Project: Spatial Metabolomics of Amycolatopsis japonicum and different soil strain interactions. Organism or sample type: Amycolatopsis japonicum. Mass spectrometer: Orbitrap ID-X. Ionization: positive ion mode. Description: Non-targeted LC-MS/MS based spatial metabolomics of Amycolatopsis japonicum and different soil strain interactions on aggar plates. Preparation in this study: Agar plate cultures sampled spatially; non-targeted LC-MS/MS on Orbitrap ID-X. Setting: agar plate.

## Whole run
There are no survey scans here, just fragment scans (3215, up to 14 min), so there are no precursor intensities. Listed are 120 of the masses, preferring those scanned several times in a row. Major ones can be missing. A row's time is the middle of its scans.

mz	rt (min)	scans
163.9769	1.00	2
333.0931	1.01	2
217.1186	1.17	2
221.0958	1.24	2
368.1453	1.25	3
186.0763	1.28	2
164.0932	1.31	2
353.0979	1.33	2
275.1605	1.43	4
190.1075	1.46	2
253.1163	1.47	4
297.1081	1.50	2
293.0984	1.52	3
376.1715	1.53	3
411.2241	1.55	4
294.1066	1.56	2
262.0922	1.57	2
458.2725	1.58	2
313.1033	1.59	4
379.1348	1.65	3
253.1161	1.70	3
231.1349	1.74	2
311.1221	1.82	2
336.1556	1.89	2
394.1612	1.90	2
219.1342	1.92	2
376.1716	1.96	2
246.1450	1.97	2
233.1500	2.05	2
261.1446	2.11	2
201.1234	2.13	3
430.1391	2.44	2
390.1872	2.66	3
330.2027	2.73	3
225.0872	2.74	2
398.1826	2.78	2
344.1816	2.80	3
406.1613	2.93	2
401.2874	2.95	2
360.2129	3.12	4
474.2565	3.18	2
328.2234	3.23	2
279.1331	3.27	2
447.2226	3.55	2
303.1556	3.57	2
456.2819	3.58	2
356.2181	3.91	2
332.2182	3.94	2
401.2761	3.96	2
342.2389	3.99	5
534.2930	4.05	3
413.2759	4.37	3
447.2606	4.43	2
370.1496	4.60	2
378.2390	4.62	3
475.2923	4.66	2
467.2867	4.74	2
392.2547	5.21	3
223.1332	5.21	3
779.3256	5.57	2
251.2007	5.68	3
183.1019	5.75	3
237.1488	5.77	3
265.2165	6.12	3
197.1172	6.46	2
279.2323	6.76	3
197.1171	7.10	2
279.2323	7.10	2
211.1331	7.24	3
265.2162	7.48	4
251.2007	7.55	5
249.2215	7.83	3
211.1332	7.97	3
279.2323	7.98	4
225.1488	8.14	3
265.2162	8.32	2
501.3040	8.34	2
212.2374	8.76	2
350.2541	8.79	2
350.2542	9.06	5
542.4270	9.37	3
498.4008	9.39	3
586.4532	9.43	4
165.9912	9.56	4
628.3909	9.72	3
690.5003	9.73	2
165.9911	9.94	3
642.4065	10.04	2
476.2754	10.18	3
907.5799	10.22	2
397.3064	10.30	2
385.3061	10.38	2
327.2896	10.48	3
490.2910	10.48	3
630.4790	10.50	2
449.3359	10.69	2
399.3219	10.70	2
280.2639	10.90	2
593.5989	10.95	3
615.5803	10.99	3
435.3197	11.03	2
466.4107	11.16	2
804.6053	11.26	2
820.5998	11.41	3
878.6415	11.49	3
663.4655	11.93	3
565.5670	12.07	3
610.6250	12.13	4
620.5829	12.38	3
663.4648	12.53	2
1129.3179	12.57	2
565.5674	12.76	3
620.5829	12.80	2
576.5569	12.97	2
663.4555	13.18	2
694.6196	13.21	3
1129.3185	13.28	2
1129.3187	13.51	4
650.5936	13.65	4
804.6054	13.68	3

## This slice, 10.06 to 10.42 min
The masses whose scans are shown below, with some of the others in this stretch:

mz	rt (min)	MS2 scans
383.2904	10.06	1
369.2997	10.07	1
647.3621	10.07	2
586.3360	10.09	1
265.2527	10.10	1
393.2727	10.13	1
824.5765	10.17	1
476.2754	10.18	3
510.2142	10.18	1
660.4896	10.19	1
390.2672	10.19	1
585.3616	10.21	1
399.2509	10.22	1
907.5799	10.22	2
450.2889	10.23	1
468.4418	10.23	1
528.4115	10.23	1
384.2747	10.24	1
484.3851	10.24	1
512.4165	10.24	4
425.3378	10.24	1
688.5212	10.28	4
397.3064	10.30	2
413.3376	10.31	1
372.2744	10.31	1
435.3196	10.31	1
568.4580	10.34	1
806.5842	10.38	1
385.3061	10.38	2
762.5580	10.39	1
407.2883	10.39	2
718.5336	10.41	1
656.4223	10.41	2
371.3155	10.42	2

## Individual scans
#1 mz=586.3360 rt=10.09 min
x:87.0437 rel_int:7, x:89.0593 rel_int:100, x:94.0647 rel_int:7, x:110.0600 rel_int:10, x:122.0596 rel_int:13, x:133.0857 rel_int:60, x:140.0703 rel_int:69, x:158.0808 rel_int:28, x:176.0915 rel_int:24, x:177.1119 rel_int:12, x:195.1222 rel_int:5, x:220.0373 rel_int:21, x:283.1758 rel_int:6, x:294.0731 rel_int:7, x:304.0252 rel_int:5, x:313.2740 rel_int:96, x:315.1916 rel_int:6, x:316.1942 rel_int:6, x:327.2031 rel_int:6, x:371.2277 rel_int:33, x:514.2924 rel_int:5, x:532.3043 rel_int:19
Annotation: Precursor loses 3 H2O to 532.3043. By mass alone: 158.0808 C7H12NO3+, 140.0703 C7H10NO2+, 133.0857 C6H13O3+, 110.0600 C6H8NO+, 94.0647 C6H8N+, 89.0593 C4H9O2+, 87.0437 C4H7O2+. No formula scored well. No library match.

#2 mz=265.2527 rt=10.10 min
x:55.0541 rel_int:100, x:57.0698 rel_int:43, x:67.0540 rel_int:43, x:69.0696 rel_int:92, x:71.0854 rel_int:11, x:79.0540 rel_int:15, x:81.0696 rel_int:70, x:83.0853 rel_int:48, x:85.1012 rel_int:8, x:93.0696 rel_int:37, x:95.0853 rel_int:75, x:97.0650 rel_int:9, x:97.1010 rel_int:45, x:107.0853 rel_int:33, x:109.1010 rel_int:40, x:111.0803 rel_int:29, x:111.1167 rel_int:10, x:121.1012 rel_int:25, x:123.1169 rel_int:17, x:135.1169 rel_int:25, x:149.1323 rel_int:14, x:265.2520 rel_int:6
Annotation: Ion formula C18H33O+; adduct and structure open. Class: Fatty Acyls.
Peak assignments:
55.0541 C4H7+
57.0698 C4H9+
67.0540 C5H7+
69.0696 C5H9+
71.0854 C5H11+
79.0540 C6H7+
81.0696 C6H9+
83.0853 C6H11+
85.1012 C6H13+
93.0696 C7H9+
95.0853 C7H11+
97.0650 C6H9O+
97.1010 C7H13+
107.0853 C8H11+
109.1010 C8H13+
111.0803 C7H11O+
111.1167 C8H15+
121.1012 C9H13+
123.1169 C9H15+
135.1169 C10H15+
149.1323 C11H17+
265.2520 C18H33O+ (precursor)

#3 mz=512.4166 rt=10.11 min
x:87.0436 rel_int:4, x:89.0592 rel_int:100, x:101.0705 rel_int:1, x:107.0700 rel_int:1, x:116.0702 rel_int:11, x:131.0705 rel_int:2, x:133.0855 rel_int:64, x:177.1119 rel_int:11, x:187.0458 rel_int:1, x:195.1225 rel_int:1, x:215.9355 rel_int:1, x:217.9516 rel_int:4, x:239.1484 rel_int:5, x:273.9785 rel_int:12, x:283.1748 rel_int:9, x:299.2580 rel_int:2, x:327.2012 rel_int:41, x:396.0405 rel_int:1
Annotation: Likely formula C26H54O8 ([M+NH4]+, ion C26H58NO8+). Class: Organooxygen compounds.
Peak assignments:
89.0592 C4H9O2+
133.0855 C6H13O3+
177.1119 C8H17O4+
239.1484 C10H23O6+
283.1748 C12H27O7+
327.2012 C14H31O8+

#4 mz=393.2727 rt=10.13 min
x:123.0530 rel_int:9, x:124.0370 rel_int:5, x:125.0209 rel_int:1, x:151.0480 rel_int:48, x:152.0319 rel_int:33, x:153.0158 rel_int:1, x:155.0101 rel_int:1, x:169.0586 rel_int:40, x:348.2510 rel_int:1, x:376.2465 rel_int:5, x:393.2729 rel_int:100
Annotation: Likely formula C20H38N2O4 ([M+Na]+, ion C20H38N2NaO4+). Class: Carboxylic acids and derivatives.
Chance of each structure for C20H38N2O4 [M+Na]+:
0.07 5-amino-5-oxo-2-(pentadecanoylamino)pentanoic acid, CCCCCCCCCCCCCCC(=O)NC(CCC(N)=O)C(=O)O (in silico)
0.93 something else
Peak assignments:
123.0530 C4H8N2NaO+
124.0370 C4H7NNaO2+
151.0480 C5H8N2NaO2+
152.0319 C5H7NNaO3+
169.0586 C5H10N2NaO3+
376.2465 C20H35NNaO4+ loss of NH3
393.2729 C20H38N2NaO4+ (precursor)

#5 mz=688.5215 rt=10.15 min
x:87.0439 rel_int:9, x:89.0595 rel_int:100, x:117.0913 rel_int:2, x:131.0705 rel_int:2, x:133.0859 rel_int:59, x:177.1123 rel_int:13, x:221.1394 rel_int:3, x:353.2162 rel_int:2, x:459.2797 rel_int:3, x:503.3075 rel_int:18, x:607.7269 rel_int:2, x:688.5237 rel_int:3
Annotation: Likely formula C34H70O12 ([M+NH4]+, ion C34H74NO12+). Class: Organooxygen compounds.
Chance of each structure for C34H70O12 [M+NH4]+:
0.36 CCCCCCCCCCCCOCCOCCOCCOCCOCCOCCOCCOCCOCCOCCOCCO
0.04 CCCCCCCCCCC(C)OCCOCCOCCOCCOCCOCCOCCOCCOCCOCCOCCO (in silico)
0.60 something else
Peak assignments:
87.0439 C4H7O2+
89.0595 C4H9O2+
133.0859 C6H13O3+
177.1123 C8H17O4+
503.3075 C22H47O12+
688.5237 C34H74NO12+ (precursor)

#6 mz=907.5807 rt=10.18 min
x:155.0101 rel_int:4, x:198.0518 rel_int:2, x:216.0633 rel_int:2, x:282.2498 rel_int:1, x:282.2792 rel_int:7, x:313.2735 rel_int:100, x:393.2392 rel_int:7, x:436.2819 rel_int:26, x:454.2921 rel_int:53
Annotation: Ion formula C42H89N2O14P2+; adduct and structure open. Class: Glycerophospholipids.
Peak assignments:
282.2792 C18H36NO+
313.2735 C19H37O3+
436.2819 C21H43NO6P+
454.2921 C21H45NO7P+

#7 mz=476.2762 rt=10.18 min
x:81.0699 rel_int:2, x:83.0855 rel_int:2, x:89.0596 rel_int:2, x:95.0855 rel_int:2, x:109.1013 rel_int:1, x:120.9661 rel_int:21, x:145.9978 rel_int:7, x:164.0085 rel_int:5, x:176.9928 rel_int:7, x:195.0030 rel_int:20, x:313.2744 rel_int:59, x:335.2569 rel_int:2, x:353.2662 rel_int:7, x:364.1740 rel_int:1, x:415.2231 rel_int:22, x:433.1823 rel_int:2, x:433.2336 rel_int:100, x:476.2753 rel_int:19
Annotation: C21H44NO7P, seen as [M+Na]+: LPE 16:0. Branching and the place of the chain on the backbone are not determined.
Peak assignments:
83.0855 C6H11+
145.9978 C2H6NNaO3P+
164.0085 C2H8NNaO4P+
176.9928 C3H7NaO5P+
195.0030 C3H9NaO6P+
313.2744 C19H37O3+
353.2662 C19H38NaO4+
415.2231 C19H37NaO6P+ loss of C2H7NO
433.2336 C19H39NaO7P+ loss of C2H5N
476.2753 C21H44NNaO7P+ (precursor)

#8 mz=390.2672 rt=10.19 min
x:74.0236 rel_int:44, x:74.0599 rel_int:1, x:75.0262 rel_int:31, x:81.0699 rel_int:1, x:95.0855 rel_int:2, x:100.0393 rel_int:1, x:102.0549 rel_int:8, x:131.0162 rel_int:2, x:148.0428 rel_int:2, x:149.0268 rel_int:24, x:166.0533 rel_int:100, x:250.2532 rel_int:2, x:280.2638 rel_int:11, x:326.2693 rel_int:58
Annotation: Likely formula C20H39NO4S ([M+H]+, ion C20H40NO4S+). Class: Carboxylic acids and derivatives.
Chance of each structure for C20H39NO4S [M+H]+:
0.11 4-methylsulfinyl-2-(pentadecanoylamino)butanoic acid, CCCCCCCCCCCCCCC(=O)NC(CCS(C)=O)C(=O)O (in silico)
0.89 something else
Peak assignments:
74.0236 C2H4NO2+
75.0262 C3H7S+
102.0549 C4H8NO2+
149.0268 C5H9O3S+
166.0533 C5H12NO3S+
280.2638 C18H34NO+
326.2693 C19H36NO3+ loss of CH4OS

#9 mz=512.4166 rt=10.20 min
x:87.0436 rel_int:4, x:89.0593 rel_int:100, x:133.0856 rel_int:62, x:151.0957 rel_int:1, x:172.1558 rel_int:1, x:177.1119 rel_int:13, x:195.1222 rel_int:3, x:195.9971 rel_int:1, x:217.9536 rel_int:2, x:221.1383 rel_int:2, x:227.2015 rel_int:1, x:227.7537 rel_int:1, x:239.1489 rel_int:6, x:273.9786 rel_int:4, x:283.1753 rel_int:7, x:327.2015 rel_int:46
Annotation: Likely formula C26H54O8 ([M+NH4]+, ion C26H58NO8+).
Peak assignments:
89.0593 C4H9O2+
133.0856 C6H13O3+
177.1119 C8H17O4+
239.1489 C10H23O6+
283.1753 C12H27O7+
327.2015 C14H31O8+

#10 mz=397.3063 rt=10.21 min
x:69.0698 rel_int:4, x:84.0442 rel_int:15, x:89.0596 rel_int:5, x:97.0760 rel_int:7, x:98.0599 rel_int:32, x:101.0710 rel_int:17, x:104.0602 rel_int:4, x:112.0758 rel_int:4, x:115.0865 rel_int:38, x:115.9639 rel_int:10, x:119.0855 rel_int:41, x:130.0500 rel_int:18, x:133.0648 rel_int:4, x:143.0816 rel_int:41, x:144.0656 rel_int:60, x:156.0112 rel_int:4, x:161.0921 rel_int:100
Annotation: Likely formula C22H40N2O4 ([M+H]+, ion C22H41N2O4+).
Chance of each structure for C22H40N2O4 [M+H]+:
0.11 CCCCCCCCCCCCCC=CC(=O)NC(CCCC(N)=O)C(=O)O (in silico)
0.04 CCCCCCCCCCCCCC=CC(=O)N(C)C(CCC(N)=O)C(=O)O (in silico)
0.85 something else
Peak assignments:
84.0442 C4H6NO+
97.0760 C5H9N2+
98.0599 C5H8NO+
101.0710 C4H9N2O+
112.0758 C6H10NO+
115.0865 C5H11N2O+
119.0855 C9H11+
130.0500 C5H8NO3+
143.0816 C6H11N2O2+
144.0656 C6H10NO3+
161.0921 C6H13N2O3+

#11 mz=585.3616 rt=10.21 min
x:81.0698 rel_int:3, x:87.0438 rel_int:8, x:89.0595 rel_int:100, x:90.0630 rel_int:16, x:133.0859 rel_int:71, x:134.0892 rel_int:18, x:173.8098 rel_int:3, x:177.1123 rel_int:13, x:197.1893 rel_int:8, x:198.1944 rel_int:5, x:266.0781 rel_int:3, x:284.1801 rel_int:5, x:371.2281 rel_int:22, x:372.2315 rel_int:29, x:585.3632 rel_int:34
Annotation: Tentative composition C27H49N6O8+. The call may need more than this one scan.
Chance of each structure for C27H48N6O8 [M+H]+:
0.13 CCC(C)C(NC(=O)C(N)CCC(=O)O)C(=O)NC(C(=O)N1CCCC1C(=O)NC(CCCCN)C(=O)O)C(C)C
0.87 something else
Peak assignments:
87.0438 C4H7O2+
197.1893 C13H25O+
371.2281 C17H31N4O5+
585.3632 C27H49N6O8+ (precursor)

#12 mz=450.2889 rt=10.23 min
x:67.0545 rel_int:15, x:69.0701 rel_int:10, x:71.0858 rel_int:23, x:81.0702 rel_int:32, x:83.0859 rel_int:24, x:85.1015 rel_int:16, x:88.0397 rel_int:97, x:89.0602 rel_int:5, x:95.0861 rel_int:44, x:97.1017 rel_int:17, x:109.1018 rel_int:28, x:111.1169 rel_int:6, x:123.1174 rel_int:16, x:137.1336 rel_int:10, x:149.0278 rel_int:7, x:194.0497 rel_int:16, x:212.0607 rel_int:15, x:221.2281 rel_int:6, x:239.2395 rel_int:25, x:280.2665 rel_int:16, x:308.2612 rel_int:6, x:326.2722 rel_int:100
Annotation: Likely formula C22H43NO6S ([M+H]+, ion C22H44NO6S+). Class: Carboxylic acids and derivatives.
Peak assignments:
67.0545 C5H7+
69.0701 C5H9+
71.0858 C5H11+
81.0702 C6H9+
83.0859 C6H11+
85.1015 C6H13+
88.0397 C3H6NO2+
95.0861 C7H11+
97.1017 C7H13+
109.1018 C8H13+
111.1169 C8H15+
123.1174 C9H15+

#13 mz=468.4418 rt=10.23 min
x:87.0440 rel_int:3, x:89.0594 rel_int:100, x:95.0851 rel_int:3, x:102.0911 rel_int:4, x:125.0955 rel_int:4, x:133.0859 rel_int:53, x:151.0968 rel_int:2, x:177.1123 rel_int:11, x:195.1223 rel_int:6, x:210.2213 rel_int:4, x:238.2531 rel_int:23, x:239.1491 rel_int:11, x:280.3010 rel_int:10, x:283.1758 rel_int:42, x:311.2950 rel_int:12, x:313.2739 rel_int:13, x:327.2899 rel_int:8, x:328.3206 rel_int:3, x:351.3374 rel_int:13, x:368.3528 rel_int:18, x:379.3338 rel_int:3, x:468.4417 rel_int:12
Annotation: Tentative composition C29H58NO3+.
Peak assignments:
102.0911 C5H12NO+
238.2531 C16H32N+
311.2950 C20H39O2+
313.2739 C19H37O3+
327.2899 C20H39O3+
368.3528 C23H46NO2+
468.4417 C29H58NO3+ (precursor)

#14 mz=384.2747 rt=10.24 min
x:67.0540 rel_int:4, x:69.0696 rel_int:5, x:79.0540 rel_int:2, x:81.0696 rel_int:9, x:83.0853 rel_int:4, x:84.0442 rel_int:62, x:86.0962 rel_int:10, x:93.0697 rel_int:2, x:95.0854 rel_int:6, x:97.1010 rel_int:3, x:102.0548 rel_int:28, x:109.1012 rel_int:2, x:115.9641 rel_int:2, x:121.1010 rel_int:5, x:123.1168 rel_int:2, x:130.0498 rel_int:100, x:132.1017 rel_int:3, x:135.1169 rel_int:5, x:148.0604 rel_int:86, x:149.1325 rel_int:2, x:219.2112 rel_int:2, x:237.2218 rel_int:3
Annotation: FA 16:1 amide of glutamic acid, C21H37NO5, [M+H]+ (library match). Belongs to N-acyl amide.
Peak assignments:
79.0540 C6H7+
81.0696 C6H9+
83.0853 C6H11+
84.0442 C4H6NO+
93.0697 C7H9+
95.0854 C7H11+
97.1010 C7H13+
102.0548 C4H8NO2+
109.1012 C8H13+
121.1010 C9H13+
123.1168 C9H15+
130.0498 C5H8NO3+
135.1169 C10H15+
148.0604 C5H10NO4+
149.1325 C11H17+
219.2112 C16H27+
237.2218 C16H29O+

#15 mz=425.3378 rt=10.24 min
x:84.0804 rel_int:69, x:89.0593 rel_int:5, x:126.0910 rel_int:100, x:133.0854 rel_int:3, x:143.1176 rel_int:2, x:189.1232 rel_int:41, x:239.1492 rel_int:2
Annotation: Likely formula C24H44N2O4 ([M+H]+, ion C24H45N2O4+). Class: Carboxylic acids and derivatives.
Peak assignments:
84.0804 C5H10N+
126.0910 C7H12NO+
189.1232 C8H17N2O3+

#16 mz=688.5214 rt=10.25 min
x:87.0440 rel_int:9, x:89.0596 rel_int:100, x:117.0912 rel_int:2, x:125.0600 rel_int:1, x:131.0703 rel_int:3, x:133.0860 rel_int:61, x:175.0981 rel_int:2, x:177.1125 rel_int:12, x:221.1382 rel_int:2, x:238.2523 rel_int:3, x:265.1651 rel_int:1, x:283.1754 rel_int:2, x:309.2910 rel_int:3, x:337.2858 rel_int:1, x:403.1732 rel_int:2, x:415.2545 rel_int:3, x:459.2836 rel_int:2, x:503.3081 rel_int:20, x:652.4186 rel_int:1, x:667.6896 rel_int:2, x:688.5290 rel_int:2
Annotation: Likely formula C34H70O12 ([M+NH4]+, ion C34H74NO12+). Class: Organooxygen compounds.
Chance of each structure for C34H70O12 [M+NH4]+:
0.36 CCCCCCCCCCCCOCCOCCOCCOCCOCCOCCOCCOCCOCCOCCOCCO
0.04 CCCCCCCCCCC(C)OCCOCCOCCOCCOCCOCCOCCOCCOCCOCCOCCO (in silico)
0.60 something else
Peak assignments:
87.0440 C4H7O2+
89.0596 C4H9O2+
133.0860 C6H13O3+
177.1125 C8H17O4+

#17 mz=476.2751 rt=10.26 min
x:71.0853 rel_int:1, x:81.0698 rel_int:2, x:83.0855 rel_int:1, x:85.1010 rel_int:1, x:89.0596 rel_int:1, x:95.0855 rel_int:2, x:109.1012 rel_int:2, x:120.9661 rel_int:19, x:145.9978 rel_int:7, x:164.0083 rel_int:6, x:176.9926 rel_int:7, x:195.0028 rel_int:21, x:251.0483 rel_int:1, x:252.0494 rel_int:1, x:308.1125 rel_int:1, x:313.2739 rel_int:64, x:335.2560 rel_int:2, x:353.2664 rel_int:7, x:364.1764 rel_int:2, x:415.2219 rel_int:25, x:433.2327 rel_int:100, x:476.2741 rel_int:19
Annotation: C21H44NO7P, seen as [M+Na]+: LPE 16:0. Branching and the place of the chain on the backbone are not determined. Belongs to lysophosphatidylethanolamine.
Peak assignments:
83.0855 C6H11+
145.9978 C2H6NNaO3P+
164.0083 C2H8NNaO4P+
176.9926 C3H7NaO5P+
195.0028 C3H9NaO6P+
313.2739 C19H37O3+
335.2560 C19H36NaO3+
353.2664 C19H38NaO4+
415.2219 C19H37NaO6P+ loss of C2H7NO
433.2327 C19H39NaO7P+ loss of C2H5N
476.2741 C21H44NNaO7P+ (precursor)

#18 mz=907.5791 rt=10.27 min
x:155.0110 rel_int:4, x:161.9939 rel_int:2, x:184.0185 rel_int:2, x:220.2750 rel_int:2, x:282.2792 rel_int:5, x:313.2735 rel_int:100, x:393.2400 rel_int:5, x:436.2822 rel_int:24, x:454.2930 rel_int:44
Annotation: Elutes with scan 7, and together they fit one molecule, C21H44NO7P, as [M+Na]+ there and [2M+H]+ here. That would make the ion C42H89N2O14P2+.
Peak assignments:
282.2792 C18H36NO+
313.2735 C19H37O3+
393.2400 C19H38O6P+
436.2822 C21H43NO6P+
454.2930 C21H45NO7P+

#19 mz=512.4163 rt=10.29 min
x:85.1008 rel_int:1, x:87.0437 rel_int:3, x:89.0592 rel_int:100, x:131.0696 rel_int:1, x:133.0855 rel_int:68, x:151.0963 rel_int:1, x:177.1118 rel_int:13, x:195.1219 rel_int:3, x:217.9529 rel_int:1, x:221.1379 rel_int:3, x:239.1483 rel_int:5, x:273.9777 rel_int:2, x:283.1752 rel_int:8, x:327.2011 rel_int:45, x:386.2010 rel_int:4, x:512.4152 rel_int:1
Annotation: Likely formula C26H54O8 ([M+NH4]+, ion C26H58NO8+).
Peak assignments:
89.0592 C4H9O2+
133.0855 C6H13O3+
177.1118 C8H17O4+
239.1483 C10H23O6+
283.1752 C12H27O7+
327.2011 C14H31O8+
512.4152 C26H58NO8+ (precursor)

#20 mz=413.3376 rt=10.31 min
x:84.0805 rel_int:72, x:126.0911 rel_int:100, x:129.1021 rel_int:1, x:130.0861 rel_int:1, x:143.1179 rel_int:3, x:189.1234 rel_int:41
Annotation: Likely formula C23H44N2O4 ([M+H]+, ion C23H45N2O4+).
Chance of each structure for C23H44N2O4 [M+H]+:
0.10 CCCCCCCCCCCCCCC(=O)NC(CCCCNC(C)=O)C(=O)O (in silico)
0.07 CCCCCCCCCCCCCCC(=O)NCCCCC(NC(C)=O)C(=O)O (in silico)
0.83 something else
Peak assignments:
84.0805 C5H10N+
126.0911 C7H12NO+
189.1234 C8H17N2O3+

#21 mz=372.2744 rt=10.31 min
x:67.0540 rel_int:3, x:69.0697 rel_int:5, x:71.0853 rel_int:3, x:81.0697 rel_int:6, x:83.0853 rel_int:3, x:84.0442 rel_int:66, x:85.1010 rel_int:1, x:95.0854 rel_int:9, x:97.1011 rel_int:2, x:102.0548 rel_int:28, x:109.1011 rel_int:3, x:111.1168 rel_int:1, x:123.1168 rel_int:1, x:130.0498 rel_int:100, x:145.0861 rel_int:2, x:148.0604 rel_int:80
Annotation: Likely formula C20H37NO5 ([M+H]+, ion C20H38NO5+). Class: Carboxylic acids and derivatives.
Chance of each structure for C20H37NO5 [M+H]+:
0.10 2-(pentadecanoylamino)pentanedioic acid, CCCCCCCCCCCCCCC(=O)NC(CCC(=O)O)C(=O)O (in silico)
0.90 something else
Peak assignments:
69.0697 C5H9+
81.0697 C6H9+
84.0442 C4H6NO+
95.0854 C7H11+
102.0548 C4H8NO2+
130.0498 C5H8NO3+
148.0604 C5H10NO4+

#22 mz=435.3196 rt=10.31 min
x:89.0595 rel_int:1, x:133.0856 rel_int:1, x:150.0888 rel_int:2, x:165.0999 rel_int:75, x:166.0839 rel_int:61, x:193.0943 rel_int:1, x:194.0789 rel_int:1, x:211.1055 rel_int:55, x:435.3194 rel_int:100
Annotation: Appears at about the same time as scan 20, and the two masses fit one molecule, C23H44N2O4, as [M+H]+ there and [M+Na]+ here. So this ion is probably C23H44N2NaO4+.
Chance of each structure for C23H44N2O4 [M+Na]+:
0.21 5-oxo-2-(pentadecanoylamino)-5-(propylamino)pentanoic acid, CCCCCCCCCCCCCCC(=O)NC(CCC(=O)NCCC)C(=O)O
0.79 something else
Peak assignments:
165.0999 C7H14N2NaO+
166.0839 C7H13NNaO2+
211.1055 C8H16N2NaO3+
435.3194 C23H44N2NaO4+ (precursor)

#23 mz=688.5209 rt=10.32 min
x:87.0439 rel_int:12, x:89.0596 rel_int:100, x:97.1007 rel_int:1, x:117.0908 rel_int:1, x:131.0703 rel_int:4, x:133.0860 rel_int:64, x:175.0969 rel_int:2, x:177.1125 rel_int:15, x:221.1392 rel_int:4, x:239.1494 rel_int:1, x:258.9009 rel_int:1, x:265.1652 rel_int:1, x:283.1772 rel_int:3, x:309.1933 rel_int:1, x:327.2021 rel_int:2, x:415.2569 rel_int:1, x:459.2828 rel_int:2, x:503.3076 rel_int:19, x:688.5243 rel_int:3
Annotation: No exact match. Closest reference: Polidocanol, CCCCCCCCCCCCOCCOCCOCCOCCOCCOCCOCCOCCOCCO ([M+NH4]+ 600.4681), shifted by +88.0524 (+C4H8O2). 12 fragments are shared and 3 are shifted. Likely C34H70O12, observed as [M+NH4]+. The link is tentative.
Peak assignments:
87.0439 C4H7O2+
89.0596 C4H9O2+
97.1007 C7H13+
117.0908 C6H13O2+
131.0703 C6H11O3+
133.0860 C6H13O3+
175.0969 C8H15O4+
177.1125 C8H17O4+
221.1392 C10H21O5+
239.1494 C10H23O6+
265.1652 C12H25O6+
327.2021 C14H31O8+
503.3076 C22H47O12+
688.5243 C34H74NO12+ (precursor)

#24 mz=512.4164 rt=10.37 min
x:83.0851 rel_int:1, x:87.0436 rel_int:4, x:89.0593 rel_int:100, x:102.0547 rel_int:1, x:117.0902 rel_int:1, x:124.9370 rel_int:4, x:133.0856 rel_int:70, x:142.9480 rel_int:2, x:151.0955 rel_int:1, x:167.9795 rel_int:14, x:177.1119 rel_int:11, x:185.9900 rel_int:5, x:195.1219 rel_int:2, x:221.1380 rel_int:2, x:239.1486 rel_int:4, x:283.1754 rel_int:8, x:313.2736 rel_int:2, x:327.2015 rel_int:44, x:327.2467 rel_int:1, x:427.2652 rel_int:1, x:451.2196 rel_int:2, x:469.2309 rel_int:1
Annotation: Likely formula C26H54O8 ([M+NH4]+, ion C26H58NO8+). Class: Organooxygen compounds.
Peak assignments:
89.0593 C4H9O2+
133.0856 C6H13O3+
177.1119 C8H17O4+
283.1754 C12H27O7+
327.2015 C14H31O8+

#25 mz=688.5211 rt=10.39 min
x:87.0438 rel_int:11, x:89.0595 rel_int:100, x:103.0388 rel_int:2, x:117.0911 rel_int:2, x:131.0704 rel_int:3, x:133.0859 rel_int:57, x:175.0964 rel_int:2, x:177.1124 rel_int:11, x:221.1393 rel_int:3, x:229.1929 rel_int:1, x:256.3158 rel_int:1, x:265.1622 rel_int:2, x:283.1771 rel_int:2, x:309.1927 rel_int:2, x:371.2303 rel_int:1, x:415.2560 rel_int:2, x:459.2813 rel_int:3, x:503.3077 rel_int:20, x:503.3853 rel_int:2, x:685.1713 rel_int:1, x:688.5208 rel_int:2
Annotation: Likely formula C34H70O12 ([M+NH4]+, ion C34H74NO12+). Class: Organooxygen compounds.
Chance of each structure for C34H70O12 [M+NH4]+:
0.36 CCCCCCCCCCCCOCCOCCOCCOCCOCCOCCOCCOCCOCCOCCOCCO
0.04 CCCCCCCCCCC(C)OCCOCCOCCOCCOCCOCCOCCOCCOCCOCCOCCO (in silico)
0.60 something else
Peak assignments:
87.0438 C4H7O2+
89.0595 C4H9O2+
133.0859 C6H13O3+
177.1124 C8H17O4+
503.3077 C22H47O12+
688.5208 C34H74NO12+ (precursor)

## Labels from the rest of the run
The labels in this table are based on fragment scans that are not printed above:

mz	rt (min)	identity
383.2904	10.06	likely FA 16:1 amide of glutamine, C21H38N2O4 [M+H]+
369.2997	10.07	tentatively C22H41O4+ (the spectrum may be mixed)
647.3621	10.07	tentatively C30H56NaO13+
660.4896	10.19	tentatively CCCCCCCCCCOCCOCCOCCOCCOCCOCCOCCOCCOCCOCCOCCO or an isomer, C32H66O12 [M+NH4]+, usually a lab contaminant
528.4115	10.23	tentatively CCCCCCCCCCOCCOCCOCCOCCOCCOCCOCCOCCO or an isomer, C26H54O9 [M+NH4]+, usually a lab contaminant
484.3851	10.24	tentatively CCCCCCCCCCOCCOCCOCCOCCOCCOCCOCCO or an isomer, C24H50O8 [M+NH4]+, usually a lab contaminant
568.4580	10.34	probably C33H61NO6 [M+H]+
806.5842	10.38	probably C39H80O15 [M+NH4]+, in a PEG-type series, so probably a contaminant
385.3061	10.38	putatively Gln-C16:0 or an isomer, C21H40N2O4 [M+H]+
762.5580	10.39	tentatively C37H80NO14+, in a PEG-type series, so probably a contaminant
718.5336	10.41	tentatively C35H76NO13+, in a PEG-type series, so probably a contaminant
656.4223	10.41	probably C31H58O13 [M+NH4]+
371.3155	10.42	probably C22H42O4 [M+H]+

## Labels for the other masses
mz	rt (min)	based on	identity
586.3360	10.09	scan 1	unknown
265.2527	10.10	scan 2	C18H33O+
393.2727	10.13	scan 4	probably C20H38N2O4 [M+Na]+
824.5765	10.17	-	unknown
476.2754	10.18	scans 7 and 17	putatively LPE 16:0, C21H44NO7P [M+Na]+
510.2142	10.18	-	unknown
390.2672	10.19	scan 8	probably C20H39NO4S [M+H]+
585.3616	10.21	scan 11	tentatively C27H49N6O8+
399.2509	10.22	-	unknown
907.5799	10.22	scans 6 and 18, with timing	probably [2M+H]+ of the molecule that gives 476.2754 (putatively LPE 16:0)
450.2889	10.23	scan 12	probably C22H43NO6S [M+H]+
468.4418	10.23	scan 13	tentatively C29H58NO3+
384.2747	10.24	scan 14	putatively FA 16:1 amide of glutamic acid, C21H37NO5 [M+H]+
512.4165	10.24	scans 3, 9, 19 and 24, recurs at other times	probably C26H54O8 [M+NH4]+ (perhaps background, or a peak's tail)
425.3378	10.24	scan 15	probably C24H44N2O4 [M+H]+
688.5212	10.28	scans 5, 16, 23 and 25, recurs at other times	probably C34H70O12 [M+NH4]+ (perhaps background, or a peak's tail)
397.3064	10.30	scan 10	probably C22H40N2O4 [M+H]+
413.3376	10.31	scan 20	probably C23H44N2O4 [M+H]+
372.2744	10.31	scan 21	probably C20H37NO5 [M+H]+
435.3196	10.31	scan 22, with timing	probably [M+Na]+ of the molecule that gives 413.3376 (C23H44N2O4)
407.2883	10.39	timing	probably [M+Na]+ of the molecule that gives 385.3061 (putatively Gln-C16:0 or an isomer)

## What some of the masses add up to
- At 10.18 min, 2 masses probably come from one molecule, putatively LPE 16:0 (C21H44NO7P): 476.2754 [M+Na]+ and 907.5799 [2M+H]+.
- At 10.31 min, 2 masses probably come from one molecule, C23H44N2O4: 413.3376 [M+H]+ and 435.3196 [M+Na]+.
- At 10.38 min, 2 masses probably come from one molecule, putatively Gln-C16:0 or an isomer (C21H40N2O4): 385.3061 [M+H]+ and 407.2883 [M+Na]+.